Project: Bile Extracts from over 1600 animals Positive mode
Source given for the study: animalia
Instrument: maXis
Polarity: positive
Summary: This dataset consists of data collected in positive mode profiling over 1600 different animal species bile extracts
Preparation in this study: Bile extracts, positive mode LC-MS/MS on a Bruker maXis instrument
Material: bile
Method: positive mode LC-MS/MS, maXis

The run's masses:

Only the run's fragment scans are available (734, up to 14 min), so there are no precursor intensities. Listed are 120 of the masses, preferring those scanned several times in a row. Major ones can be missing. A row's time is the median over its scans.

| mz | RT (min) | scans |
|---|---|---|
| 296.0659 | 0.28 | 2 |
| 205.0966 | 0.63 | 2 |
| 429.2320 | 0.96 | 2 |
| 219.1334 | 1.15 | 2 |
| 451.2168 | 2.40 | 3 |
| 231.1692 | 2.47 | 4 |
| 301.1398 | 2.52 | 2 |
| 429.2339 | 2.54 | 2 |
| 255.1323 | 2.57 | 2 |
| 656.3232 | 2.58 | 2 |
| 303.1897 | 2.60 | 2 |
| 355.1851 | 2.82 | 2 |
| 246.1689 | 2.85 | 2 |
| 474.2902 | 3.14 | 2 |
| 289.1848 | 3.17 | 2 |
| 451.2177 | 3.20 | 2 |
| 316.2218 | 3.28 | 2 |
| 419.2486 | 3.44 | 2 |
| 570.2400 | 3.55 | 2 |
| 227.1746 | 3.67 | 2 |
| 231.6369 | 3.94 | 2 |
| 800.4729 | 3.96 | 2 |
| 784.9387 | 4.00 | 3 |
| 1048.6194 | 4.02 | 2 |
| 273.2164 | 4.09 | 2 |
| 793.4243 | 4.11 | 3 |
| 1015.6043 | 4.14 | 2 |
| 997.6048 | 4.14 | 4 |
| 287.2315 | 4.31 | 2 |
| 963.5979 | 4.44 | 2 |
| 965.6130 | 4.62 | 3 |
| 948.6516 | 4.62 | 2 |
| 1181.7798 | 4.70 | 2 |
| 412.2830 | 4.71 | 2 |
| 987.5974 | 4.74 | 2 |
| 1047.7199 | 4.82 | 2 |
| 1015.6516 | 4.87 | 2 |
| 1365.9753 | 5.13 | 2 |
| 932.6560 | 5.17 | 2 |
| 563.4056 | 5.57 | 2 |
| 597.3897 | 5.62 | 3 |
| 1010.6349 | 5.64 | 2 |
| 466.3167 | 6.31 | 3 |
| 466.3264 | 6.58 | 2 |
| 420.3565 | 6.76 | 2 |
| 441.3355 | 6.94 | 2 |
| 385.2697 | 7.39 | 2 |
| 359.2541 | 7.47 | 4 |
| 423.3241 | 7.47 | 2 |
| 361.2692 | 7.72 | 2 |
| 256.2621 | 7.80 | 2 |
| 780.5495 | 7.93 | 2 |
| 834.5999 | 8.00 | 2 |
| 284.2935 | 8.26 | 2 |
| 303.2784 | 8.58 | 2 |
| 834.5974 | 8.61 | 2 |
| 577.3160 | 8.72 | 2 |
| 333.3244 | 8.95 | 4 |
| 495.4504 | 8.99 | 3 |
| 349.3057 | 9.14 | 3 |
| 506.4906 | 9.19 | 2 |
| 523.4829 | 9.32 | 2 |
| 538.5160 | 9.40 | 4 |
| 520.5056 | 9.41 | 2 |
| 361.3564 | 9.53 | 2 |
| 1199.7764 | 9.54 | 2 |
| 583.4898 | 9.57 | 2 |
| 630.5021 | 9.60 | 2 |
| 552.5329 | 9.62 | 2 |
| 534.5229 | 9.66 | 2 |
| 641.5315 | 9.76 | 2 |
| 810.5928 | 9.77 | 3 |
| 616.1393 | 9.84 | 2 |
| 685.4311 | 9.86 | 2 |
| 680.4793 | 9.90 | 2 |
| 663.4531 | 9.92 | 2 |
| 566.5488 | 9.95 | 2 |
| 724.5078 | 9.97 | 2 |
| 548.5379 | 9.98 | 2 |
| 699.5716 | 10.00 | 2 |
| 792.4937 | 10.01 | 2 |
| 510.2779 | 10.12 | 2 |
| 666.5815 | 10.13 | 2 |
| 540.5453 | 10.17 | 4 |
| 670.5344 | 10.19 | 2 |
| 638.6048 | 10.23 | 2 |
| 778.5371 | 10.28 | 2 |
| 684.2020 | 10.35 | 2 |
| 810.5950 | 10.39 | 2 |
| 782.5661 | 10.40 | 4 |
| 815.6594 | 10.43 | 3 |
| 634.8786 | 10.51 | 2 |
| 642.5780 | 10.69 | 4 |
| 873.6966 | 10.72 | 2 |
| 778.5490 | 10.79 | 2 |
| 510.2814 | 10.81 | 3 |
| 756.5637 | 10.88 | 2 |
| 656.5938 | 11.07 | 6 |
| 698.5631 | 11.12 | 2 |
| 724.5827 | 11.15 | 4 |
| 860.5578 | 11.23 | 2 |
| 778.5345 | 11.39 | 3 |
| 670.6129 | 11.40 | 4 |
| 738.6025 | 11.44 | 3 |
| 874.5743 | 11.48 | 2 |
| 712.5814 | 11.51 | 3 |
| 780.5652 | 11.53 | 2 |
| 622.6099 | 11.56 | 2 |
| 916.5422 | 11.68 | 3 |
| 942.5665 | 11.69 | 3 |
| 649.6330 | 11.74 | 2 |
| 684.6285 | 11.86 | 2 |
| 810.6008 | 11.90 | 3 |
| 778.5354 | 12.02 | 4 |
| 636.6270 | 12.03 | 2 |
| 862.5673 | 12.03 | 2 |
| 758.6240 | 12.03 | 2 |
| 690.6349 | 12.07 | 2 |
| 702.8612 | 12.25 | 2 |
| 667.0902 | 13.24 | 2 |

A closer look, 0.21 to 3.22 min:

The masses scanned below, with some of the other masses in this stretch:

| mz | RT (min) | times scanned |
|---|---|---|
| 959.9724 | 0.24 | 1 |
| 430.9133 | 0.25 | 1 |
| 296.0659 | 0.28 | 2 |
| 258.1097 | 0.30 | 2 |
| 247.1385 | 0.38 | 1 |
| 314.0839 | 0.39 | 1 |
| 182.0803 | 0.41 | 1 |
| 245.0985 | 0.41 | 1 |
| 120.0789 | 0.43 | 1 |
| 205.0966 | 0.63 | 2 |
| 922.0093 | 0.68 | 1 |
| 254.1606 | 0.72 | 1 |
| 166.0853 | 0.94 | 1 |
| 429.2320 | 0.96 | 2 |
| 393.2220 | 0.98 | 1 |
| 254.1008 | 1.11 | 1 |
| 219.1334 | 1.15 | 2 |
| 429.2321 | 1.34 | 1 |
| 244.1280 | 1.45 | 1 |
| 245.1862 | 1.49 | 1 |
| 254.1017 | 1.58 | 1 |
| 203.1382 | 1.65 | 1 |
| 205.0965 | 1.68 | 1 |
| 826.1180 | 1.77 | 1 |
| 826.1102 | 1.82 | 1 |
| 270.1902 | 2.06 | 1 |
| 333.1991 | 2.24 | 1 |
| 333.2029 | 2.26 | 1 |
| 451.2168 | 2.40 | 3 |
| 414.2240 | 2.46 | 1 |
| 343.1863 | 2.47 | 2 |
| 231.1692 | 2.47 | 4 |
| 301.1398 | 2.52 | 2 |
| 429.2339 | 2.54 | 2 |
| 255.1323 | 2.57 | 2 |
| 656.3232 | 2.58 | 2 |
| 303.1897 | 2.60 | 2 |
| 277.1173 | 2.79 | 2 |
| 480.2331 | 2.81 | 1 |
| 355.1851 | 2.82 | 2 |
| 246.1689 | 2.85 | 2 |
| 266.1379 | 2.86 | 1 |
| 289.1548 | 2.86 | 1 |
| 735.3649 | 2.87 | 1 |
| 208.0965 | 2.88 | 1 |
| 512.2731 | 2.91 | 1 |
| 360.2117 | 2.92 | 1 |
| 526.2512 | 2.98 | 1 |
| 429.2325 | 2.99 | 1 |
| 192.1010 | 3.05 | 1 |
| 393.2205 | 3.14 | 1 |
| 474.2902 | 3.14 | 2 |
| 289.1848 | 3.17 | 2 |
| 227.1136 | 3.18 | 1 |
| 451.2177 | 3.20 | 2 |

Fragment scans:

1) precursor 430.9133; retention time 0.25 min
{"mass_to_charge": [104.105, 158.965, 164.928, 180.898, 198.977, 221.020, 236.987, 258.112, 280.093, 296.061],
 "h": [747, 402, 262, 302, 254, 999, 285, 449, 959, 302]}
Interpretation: Reads as salt cluster ion. This scan alone may not settle the call.

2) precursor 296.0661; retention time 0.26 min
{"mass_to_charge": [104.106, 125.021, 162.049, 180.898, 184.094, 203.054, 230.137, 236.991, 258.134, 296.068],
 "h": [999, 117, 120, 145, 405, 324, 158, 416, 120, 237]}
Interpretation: [M+K]+ of C8H20NO6P, probably Glycero-3-phosphocholine, C[N+](C)(C)CCOP(=O)([O-])OCC(O)CO. Likely class: Glycerophospholipids. This scan alone may not settle the call.
Structure candidates for C8H20NO6P [M+K]+, most likely first: Glycero-3-phosphocholine, C[N+](C)(C)CCOP(=O)([O-])OCC(O)CO 0.86; something else 0.14
Peak assignments: 236.991: C5H11KO6P+ (*CCOP(=O)([O-])OCC(O)CO); 125.021: C6H5O3+; 104.106: C5H14NO+ choline

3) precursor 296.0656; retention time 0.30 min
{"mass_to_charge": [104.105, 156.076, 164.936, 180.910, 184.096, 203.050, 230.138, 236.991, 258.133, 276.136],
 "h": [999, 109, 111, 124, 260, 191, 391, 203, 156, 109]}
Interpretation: Tentative composition C8H20KNO6P+. This scan alone may not settle the call.

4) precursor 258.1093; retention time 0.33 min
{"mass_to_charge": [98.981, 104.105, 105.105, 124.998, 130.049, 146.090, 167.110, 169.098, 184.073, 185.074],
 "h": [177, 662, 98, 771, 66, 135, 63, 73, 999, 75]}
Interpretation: Appears at about the same time as scan 2, and together they fit one molecule, C8H20NO6P, as [M+K]+ there and [M+H]+ here. So this ion is probably C8H21NO6P+.
Peak assignments: 184.073: C5H15NO4P+; 169.098: C6H18O3P+; 130.049: C5H8NO3+; 124.998: C2H6O4P+

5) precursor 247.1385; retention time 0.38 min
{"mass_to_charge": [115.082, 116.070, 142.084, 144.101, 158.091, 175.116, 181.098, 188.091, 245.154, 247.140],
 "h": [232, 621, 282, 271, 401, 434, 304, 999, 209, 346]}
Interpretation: Likely formula C9H18N4O4 ([M+H]+, ion C9H19N4O4+). Likely class: Carboxylic acids and derivatives.
Structure candidates for C9H18N4O4 [M+H]+, most likely first: Octopine, CC(NC(CCCNC(=N)N)C(=O)O)C(=O)O 0.23; 5-carbamimidamido-2-(2-carboxyethylamino)pentanoic acid, N=C(N)NCCCC(NCCC(=O)O)C(=O)O 0.07; something else 0.70
Peak assignments: 247.140: precursor; 188.091: C8H14NO4+; 158.091: C6H12N3O2+; 144.101: C7H14NO2+; 116.070: C5H10NO2+

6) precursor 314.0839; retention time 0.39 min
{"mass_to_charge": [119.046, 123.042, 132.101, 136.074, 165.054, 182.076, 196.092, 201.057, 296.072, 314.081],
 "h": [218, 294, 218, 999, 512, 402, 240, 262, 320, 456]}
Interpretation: Tentatively Toyocamycin, N#Cc1cn(C2OC(CO)C(O)C2O)c2ncnc(N)c12 (C12H13N5O4, [M+Na]+). This scan alone may not settle the call.
Structure candidates for C12H13N5O4 [M+Na]+, most likely first: Toyocamycin, N#Cc1cn(C2OC(CO)C(O)C2O)c2ncnc(N)c12 0.50; 1,N(6)-ethenoadenosine, OCC1OC(n2cnc3c2ncn2ccnc32)C(O)C1O 0.04; something else 0.46
Peak assignments: 314.081: precursor; 296.072: C12H11N5NaO3+; 165.054: C9H9O3+

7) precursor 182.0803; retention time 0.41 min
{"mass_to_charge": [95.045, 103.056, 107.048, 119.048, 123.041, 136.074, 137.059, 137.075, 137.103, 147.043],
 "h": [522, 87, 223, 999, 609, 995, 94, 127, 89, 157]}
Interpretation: Likely formula C9H11NO3 ([M+H]+, ion C9H12NO3+). This scan alone may not settle the call.
Structure candidates for C9H11NO3 [M+H]+, most likely first: Tyrosine, NC(Cc1ccc(O)cc1)C(=O)O 0.25; o-Tyrosine, NC(Cc1ccccc1O)C(=O)O 0.06; 3-Hydroxyphenylalanine, NC(Cc1cccc(O)c1)C(=O)O 0.03; something else 0.66
Peak assignments: 147.043: C9H7O2+; 137.059: C8H9O2+; 136.074: C8H10NO+; 119.048: C8H7O+; 107.048: C7H7O+

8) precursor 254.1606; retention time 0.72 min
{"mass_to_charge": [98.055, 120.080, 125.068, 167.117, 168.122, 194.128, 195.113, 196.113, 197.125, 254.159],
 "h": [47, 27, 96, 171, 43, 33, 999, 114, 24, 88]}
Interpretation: Tentatively Verpacamide A, NC(N)=NCCCC1NC(=O)C2CCCN2C1=O or a related isomer (C11H19N5O2, [M+H]+). Likely class: Carboxylic acids and derivatives.
Peak assignments: 254.159: precursor; 195.113: C10H15N2O2+; 167.117: C9H15N2O+

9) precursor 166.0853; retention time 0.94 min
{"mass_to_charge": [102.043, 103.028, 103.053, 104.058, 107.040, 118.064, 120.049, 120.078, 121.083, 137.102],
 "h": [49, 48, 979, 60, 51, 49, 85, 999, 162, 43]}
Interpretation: Likely formula C9H11NO2 ([M+H]+, ion C9H12NO2+). This scan alone may not settle the call.
Structure candidates for C9H11NO2 [M+H]+, most likely first: Phenylalanine, NC(Cc1ccccc1)C(=O)O 0.29; something else 0.71
Peak assignments: 120.078: C8H10N+; 118.064: C8H8N+; 103.053: C8H7+

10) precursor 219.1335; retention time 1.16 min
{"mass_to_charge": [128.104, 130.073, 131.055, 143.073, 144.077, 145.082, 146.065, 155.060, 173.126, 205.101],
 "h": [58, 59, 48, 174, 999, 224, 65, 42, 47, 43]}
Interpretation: Tentative composition C9H19N2O4+. This spectrum alone may not be enough to confirm it.
Structure candidates for C9H18N2O4 [M+H]+, most likely first: Serylleucine, CC(C)CC(NC(=O)C(N)CO)C(=O)O 0.10; CC(C)CC(NC(=O)C(O)CN)C(=O)O 0.03; something else 0.87

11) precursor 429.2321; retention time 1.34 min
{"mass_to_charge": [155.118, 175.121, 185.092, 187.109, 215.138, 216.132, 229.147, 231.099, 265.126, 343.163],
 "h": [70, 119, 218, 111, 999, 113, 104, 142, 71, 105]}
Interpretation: Tentative composition C19H33N4O7+. This scan alone may not settle the call.
Peak assignments: 231.099: C14H15O3+; 216.132: C9H18N3O3+; 215.138: C10H19N2O3+; 185.092: C8H13N2O3+; 175.121: C11H15N2+; 155.118: C8H15N2O+

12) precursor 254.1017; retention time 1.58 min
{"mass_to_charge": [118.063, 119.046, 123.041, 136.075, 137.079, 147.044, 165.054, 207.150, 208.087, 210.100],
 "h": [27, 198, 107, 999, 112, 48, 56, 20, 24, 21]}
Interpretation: Formula: undetermined. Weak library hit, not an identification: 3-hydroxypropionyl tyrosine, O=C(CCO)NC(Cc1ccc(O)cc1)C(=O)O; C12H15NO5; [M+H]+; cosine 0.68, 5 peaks.

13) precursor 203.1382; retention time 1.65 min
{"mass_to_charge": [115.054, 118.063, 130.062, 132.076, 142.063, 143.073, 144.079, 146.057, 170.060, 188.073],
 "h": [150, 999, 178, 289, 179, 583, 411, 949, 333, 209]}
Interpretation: Tentatively Ala-Leu, CC(C)CC(NC(=O)C(C)N)C(=O)O or a related isomer (C9H18N2O3, [M+H]+). Much of the strong signal is not assigned to this ion.

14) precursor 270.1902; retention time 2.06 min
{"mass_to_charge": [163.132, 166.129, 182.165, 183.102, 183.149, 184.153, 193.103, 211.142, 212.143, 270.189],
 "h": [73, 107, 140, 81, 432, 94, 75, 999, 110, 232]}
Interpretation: Low-mass fragments fit 163.132 C8H19O3+. Formula: undetermined. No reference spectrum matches.

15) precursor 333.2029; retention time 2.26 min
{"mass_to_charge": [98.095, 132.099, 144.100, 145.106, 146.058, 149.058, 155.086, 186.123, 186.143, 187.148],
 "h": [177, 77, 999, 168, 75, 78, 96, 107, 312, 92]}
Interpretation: Low-mass fragments fit 98.095 C6H12N+. Formula: undetermined. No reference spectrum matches.

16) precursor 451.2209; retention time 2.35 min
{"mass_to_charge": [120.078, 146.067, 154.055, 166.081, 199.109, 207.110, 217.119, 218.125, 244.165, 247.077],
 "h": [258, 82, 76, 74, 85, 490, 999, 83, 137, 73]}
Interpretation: Likely formula C21H30N4O7 ([M+H]+, ion C21H31N4O7+). Likely class: Polypeptides. This scan alone may not settle the call.
Structure candidates for C21H30N4O7 [M+H]+, most likely first: CC(O)C(NC(=O)C1CCCN1C(=O)C(Cc1ccccc1)NC(=O)C(N)CO)C(=O)O (in silico) 0.17; something else 0.83
Peak assignments: 244.165: C11H22N3O3+; 207.110: C11H15N2O2+; 166.081: C4H12N3O4+

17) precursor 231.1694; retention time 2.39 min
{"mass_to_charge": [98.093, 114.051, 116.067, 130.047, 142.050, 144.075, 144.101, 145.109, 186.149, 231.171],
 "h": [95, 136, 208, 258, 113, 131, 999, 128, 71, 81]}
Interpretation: Tentative composition C11H23N2O3+. This spectrum alone may not be enough to confirm it.
Peak assignments: 231.171: precursor; 186.149: C10H20NO2+; 144.101: C7H14NO2+

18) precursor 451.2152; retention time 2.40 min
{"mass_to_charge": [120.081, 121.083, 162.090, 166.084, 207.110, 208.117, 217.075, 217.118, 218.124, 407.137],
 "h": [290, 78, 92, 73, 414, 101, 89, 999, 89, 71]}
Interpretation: Likely formula C21H30N4O7 ([M+H]+, ion C21H31N4O7+). This scan alone may not settle the call.
Structure candidates for C21H30N4O7 [M+H]+, most likely first: CC(O)C(NC(=O)C1CCCN1C(=O)C(Cc1ccccc1)NC(=O)C(N)CO)C(=O)O (in silico) 0.17; something else 0.83
Peak assignments: 217.118: C9H17N2O4+; 208.117: C8H18NO5+; 162.090: C10H12NO+; 120.081: C8H10N+

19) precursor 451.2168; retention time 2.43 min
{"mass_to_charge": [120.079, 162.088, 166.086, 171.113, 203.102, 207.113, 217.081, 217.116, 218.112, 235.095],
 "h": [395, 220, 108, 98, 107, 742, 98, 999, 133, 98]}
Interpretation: Likely formula C21H30N4O7 ([M+H]+, ion C21H31N4O7+). Likely class: Polypeptides. This scan alone may not settle the call.
Structure candidates for C21H30N4O7 [M+H]+, most likely first: CC(O)C(NC(=O)C1CCCN1C(=O)C(Cc1ccccc1)NC(=O)C(N)CO)C(=O)O (in silico) 0.17; something else 0.83
Peak assignments: 218.112: C8H16N3O4+; 217.116: C9H17N2O4+; 217.081: C8H13N2O5+; 207.113: C11H15N2O2+; 203.102: C8H15N2O4+; 171.113: C8H15N2O2+; 166.086: C9H12NO2+; 162.088: C5H12N3O3+; 120.079: C8H10N+

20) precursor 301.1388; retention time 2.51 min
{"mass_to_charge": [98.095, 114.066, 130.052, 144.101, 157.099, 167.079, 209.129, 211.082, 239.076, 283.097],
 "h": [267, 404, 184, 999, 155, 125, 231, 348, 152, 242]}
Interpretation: Low-mass fragments fit 98.095 C6H12N+. Ranked ion formulas (unconfirmed): C13H21N2O6+, score 0.18. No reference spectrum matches.

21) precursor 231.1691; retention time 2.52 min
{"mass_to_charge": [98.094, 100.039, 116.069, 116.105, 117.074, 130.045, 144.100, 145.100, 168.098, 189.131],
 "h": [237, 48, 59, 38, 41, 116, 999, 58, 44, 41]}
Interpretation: Low-mass fragments fit 116.069 C5H10NO2+. Ranked ion formulas (unconfirmed): C11H23N2O3+, score 0.26. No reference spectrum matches.

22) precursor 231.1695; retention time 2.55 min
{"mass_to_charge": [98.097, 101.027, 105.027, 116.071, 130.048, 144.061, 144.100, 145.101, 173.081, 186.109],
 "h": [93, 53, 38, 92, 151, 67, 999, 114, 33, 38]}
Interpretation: Ranked ion formulas (unconfirmed): C11H23N2O3+, score 0.52. If C11H23N2O3+: assigned ions: 144.100 C7H14NO2+, 130.048 C5H8NO3+, 116.071 C5H10NO2+, 98.097 C6H12N+. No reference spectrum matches.

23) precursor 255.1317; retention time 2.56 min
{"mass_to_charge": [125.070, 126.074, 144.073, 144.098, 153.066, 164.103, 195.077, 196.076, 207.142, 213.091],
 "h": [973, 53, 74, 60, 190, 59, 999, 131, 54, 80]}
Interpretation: Ranked ion formulas (unconfirmed): C12H19N2O4+, score 0.09. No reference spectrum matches.

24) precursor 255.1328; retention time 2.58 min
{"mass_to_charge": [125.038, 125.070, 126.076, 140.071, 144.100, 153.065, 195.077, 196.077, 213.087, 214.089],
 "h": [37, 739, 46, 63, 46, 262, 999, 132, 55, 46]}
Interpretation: Ranked ion formulas (unconfirmed): C12H19N2O4+, score 0.45. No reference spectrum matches.

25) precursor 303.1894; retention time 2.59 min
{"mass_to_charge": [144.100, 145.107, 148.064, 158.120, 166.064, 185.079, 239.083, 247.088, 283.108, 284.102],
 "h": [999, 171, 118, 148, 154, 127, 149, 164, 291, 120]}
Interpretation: Formula: undetermined. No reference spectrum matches.

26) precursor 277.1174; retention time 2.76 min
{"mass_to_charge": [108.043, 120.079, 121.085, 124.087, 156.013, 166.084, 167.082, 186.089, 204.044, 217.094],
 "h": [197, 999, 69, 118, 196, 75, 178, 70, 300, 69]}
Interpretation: Tentative composition C14H17N2O4+. Likely class: Carboxylic acids and derivatives.
Structure candidates for C14H18N2O5 [M+H-H2O]+, most likely first: Glutamylphenylalanine, NC(CCC(=O)NC(Cc1ccccc1)C(=O)O)C(=O)O 0.09; Aspartame, COC(=O)C(Cc1ccccc1)NC(=O)C(N)CC(=O)O 0.05; something else 0.86
Peak assignments: 217.094: C12H13N2O2+; 186.089: C12H12NO+; 167.082: C8H11N2O2+; 166.084: C9H12NO2+; 120.079: C8H10N+; 108.043: C6H6NO+

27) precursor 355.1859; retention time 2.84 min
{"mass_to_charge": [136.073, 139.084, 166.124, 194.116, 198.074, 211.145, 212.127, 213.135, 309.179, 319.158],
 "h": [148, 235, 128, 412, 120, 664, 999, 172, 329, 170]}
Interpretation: Likely formula C18H22N6O2 ([M+H]+, ion C18H23N6O2+). This scan alone may not settle the call.
Structure candidates for C18H22N6O2 [M+H]+, most likely first: NC(N)=NCCCC1NC(=O)C2Cc3c([nH]c4ccccc34)CN2C1=O 0.33; something else 0.67
Peak assignments: 309.179: C17H21N6+; 213.135: C9H17N4O2+; 194.116: C11H16NO2+

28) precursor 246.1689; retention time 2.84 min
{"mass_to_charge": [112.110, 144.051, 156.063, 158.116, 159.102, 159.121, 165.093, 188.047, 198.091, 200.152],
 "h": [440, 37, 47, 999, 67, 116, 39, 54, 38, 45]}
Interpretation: Tentative composition C12H24NO4+.
Peak assignments: 159.102: C8H15O3+; 158.116: C8H16NO2+; 112.110: C7H14N+

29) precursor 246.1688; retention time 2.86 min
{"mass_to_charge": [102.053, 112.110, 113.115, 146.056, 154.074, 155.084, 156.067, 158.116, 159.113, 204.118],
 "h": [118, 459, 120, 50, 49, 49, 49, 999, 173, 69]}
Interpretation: Tentative composition C12H24NO4+. This scan alone may not settle the call.
Peak assignments: 158.116: C8H16NO2+; 112.110: C7H14N+; 102.053: C4H8NO2+

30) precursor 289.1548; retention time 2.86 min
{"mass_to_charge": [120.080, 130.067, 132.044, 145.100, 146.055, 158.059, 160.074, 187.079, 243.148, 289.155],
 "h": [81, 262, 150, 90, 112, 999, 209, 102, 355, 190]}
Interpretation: Likely formula C16H20N2O3 ([M+H]+, ion C16H21N2O3+). Likely class: Carboxylic acids and derivatives.
Structure candidates for C16H20N2O3 [M+H]+, most likely first: 3-methyl-2-[(1-methylindole-6-carbonyl)amino]pentanoic acid, CCC(C)C(NC(=O)c1ccc2ccn(C)c2c1)C(=O)O 0.10; 4-methyl-2-[(1-methylindole-6-carbonyl)amino]pentanoic acid, CC(C)CC(NC(=O)c1ccc2ccn(C)c2c1)C(=O)O 0.04; 4-methyl-2-[(1-methylindole-5-carbonyl)amino]pentanoic acid, CC(C)CC(NC(=O)c1ccc2c(ccn2C)c1)C(=O)O 0.04; something else 0.82
Peak assignments: 289.155: precursor; 243.148: C15H19N2O+; 160.074: C10H10NO+; 158.059: C10H8NO+; 145.100: C11H13+; 132.044: C8H6NO+; 120.080: C8H10N+

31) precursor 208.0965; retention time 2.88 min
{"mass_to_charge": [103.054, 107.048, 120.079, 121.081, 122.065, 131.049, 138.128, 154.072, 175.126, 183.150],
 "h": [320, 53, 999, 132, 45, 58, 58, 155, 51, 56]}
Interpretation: [M+H]+ of C11H13NO3, probably N-acetylphenylalanine, CC(=O)NC(Cc1ccccc1)C(=O)O. Likely class: Carboxylic acids and derivatives. This scan alone may not settle the call.
Structure candidates for C11H13NO3 [M+H]+, most likely first: N-acetylphenylalanine, CC(=O)NC(Cc1ccccc1)C(=O)O 0.84; something else 0.16
Peak assignments: 131.049: C9H7O+; 120.079: C8H10N+ phenylalanine immonium; 107.048: C7H7O+; 103.054: C8H7+

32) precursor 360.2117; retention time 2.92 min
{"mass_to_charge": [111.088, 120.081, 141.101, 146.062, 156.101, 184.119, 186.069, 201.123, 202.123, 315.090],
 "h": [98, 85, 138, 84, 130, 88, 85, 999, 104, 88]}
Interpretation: Likely formula C16H29N3O6 ([M+H]+, ion C16H30N3O6+). Likely class: Polypeptides. This scan alone may not settle the call.
Structure candidates for C16H29N3O6 [M+H]+, most likely first: Asp-Ile-Ile, CCC(C)C(NC(=O)C(NC(=O)C(N)CC(=O)O)C(C)CC)C(=O)O 0.10; Asp-Leu-Ile, CCC(C)C(NC(=O)C(CC(C)C)NC(=O)C(N)CC(=O)O)C(=O)O 0.07; Asp-Leu-Leu, CC(C)CC(NC(=O)C(CC(C)C)NC(=O)C(N)CC(=O)O)C(=O)O 0.07; Asp-Ile-Leu, CCC(C)C(NC(=O)C(N)CC(=O)O)C(=O)NC(CC(C)C)C(=O)O 0.07; something else 0.69
Peak assignments: 202.123: C13H16NO+; 201.123: C9H17N2O3+; 186.069: C3H12N3O6+; 156.101: C8H14NO2+; 141.101: C7H13N2O+; 120.081: C8H10N+

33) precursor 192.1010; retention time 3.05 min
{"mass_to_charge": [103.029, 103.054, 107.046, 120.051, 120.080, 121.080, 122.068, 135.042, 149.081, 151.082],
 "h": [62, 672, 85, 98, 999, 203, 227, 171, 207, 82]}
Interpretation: Tentative composition C11H14NO2+. This ion alone may not settle the call.
Peak assignments: 135.042: C8H7O2+; 120.080: C8H10N+; 103.054: C8H7+

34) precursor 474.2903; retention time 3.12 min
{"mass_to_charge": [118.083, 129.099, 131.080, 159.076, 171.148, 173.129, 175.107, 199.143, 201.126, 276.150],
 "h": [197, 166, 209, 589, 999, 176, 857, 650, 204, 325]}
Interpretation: Likely formula C21H39N5O7 ([M+H]+, ion C21H40N5O7+).
Structure candidates for C21H39N5O7 [M+H]+, most likely first: CC(C)C(N)C(=O)NC(C(=O)NC(C(=O)NCC(=O)NC(C(=O)O)C(C)C)C(C)O)C(C)C (in silico) 0.13; CC(C)C(N)C(=O)NC(C(=O)NCC(=O)NC(C(=O)NC(C(=O)O)C(C)C)C(C)O)C(C)C (in silico) 0.07; something else 0.80
Peak assignments: 201.126: C14H17O+; 199.143: C10H19N2O2+; 175.107: C7H15N2O3+; 173.129: C8H17N2O2+; 171.148: C9H19N2O+; 159.076: C6H11N2O3+

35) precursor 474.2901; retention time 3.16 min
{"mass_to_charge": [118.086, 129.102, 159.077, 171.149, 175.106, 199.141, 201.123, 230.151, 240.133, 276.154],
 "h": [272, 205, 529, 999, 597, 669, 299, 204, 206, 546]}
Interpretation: Likely formula C21H39N5O7 ([M+H]+, ion C21H40N5O7+). This scan alone may not settle the call.
Structure candidates for C21H39N5O7 [M+H]+, most likely first: CC(C)C(N)C(=O)NC(C(=O)NC(C(=O)NCC(=O)NC(C(=O)O)C(C)C)C(C)O)C(C)C (in silico) 0.11; CC(C)C(N)C(=O)NC(C(=O)NCC(=O)NC(C(=O)NC(C(=O)O)C(C)C)C(C)O)C(C)C (in silico) 0.06; something else 0.83
Peak assignments: 276.154: C11H22N3O5+; 240.133: C11H18N3O3+; 201.123: C9H17N2O3+; 175.106: C7H15N2O3+; 171.149: C9H19N2O+; 159.077: C6H11N2O3+; 129.102: C6H13N2O+; 118.086: C5H12NO2+

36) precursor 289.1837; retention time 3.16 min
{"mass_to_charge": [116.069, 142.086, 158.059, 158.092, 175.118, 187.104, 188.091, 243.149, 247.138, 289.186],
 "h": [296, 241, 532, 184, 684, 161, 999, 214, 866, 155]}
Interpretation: Precursor loses C3H6 to 247.138. Low-mass fragments fit 116.069 C5H10NO2+. Formula: undetermined. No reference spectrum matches.

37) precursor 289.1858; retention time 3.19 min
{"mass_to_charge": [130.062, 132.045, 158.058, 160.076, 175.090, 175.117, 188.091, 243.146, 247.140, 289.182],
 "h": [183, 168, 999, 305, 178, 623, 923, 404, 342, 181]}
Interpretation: Precursor loses C3H6 to 247.140, C2H6O to 243.146. Formula: undetermined. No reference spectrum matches.

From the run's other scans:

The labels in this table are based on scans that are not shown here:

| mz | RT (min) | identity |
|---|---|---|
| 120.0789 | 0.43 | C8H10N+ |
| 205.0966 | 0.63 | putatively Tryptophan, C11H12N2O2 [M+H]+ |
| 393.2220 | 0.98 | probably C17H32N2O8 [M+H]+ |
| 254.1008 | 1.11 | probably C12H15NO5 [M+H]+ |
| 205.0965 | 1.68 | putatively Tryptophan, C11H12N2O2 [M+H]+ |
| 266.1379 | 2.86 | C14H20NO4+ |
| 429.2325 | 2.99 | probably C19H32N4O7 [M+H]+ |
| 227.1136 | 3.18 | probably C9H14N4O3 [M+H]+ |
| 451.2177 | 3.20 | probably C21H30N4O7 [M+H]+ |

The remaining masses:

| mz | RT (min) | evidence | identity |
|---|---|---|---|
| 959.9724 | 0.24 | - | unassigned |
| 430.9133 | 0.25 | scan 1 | probably a salt cluster ion |
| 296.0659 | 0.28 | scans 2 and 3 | likely Glycero-3-phosphocholine, C8H20NO6P [M+K]+ |
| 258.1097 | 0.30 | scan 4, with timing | probably [M+H]+ of the molecule that gives 296.0659 (likely Glycero-3-phosphocholine) |
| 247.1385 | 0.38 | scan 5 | probably C9H18N4O4 [M+H]+ |
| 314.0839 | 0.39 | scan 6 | tentatively Toyocamycin, C12H13N5O4 [M+Na]+ |
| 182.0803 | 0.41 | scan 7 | probably C9H11NO3 [M+H]+ |
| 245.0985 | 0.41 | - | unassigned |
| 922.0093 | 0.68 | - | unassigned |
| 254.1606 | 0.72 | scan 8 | tentatively Verpacamide A or an isomer, C11H19N5O2 [M+H]+ |
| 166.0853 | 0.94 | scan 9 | probably C9H11NO2 [M+H]+ |
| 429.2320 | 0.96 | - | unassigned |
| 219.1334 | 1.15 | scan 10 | tentatively C9H19N2O4+ |
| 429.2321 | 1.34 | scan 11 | tentatively C19H33N4O7+ |
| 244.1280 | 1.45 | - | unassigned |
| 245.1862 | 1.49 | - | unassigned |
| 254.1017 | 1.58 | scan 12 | unassigned |
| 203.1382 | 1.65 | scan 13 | tentatively Ala-Leu or an isomer, C9H18N2O3 [M+H]+ (the spectrum may be mixed) |
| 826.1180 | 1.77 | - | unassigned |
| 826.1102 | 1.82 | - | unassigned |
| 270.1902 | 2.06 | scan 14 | unassigned |
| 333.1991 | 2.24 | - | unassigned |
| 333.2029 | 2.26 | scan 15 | unassigned |
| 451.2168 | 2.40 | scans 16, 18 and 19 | probably C21H30N4O7 [M+H]+ |
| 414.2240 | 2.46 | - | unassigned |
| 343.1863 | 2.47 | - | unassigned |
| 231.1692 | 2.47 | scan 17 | tentatively C11H23N2O3+ |
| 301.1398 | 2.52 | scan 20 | unassigned |
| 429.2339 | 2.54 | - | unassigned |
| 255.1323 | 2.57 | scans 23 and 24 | unassigned |
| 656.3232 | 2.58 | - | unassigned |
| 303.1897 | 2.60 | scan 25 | unassigned |
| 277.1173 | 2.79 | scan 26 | tentatively C14H17N2O4+ |
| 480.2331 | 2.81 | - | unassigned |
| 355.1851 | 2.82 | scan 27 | probably C18H22N6O2 [M+H]+ |
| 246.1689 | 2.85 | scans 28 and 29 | tentatively C12H24NO4+ |
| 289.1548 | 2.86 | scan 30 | probably C16H20N2O3 [M+H]+ |
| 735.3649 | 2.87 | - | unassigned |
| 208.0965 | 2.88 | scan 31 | likely N-acetylphenylalanine, C11H13NO3 [M+H]+ |
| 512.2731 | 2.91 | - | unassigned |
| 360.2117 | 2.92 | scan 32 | probably C16H29N3O6 [M+H]+ |
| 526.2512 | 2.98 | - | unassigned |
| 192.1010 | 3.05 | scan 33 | tentatively C11H14NO2+ |
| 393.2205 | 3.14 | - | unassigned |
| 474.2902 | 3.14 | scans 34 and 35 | probably C21H39N5O7 [M+H]+ |
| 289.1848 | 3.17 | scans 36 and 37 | unassigned |

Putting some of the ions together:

- At 0.28 min, 2 masses probably come from one molecule, likely Glycero-3-phosphocholine (C8H20NO6P): 296.0659 [M+K]+ and 258.1097 [M+H]+.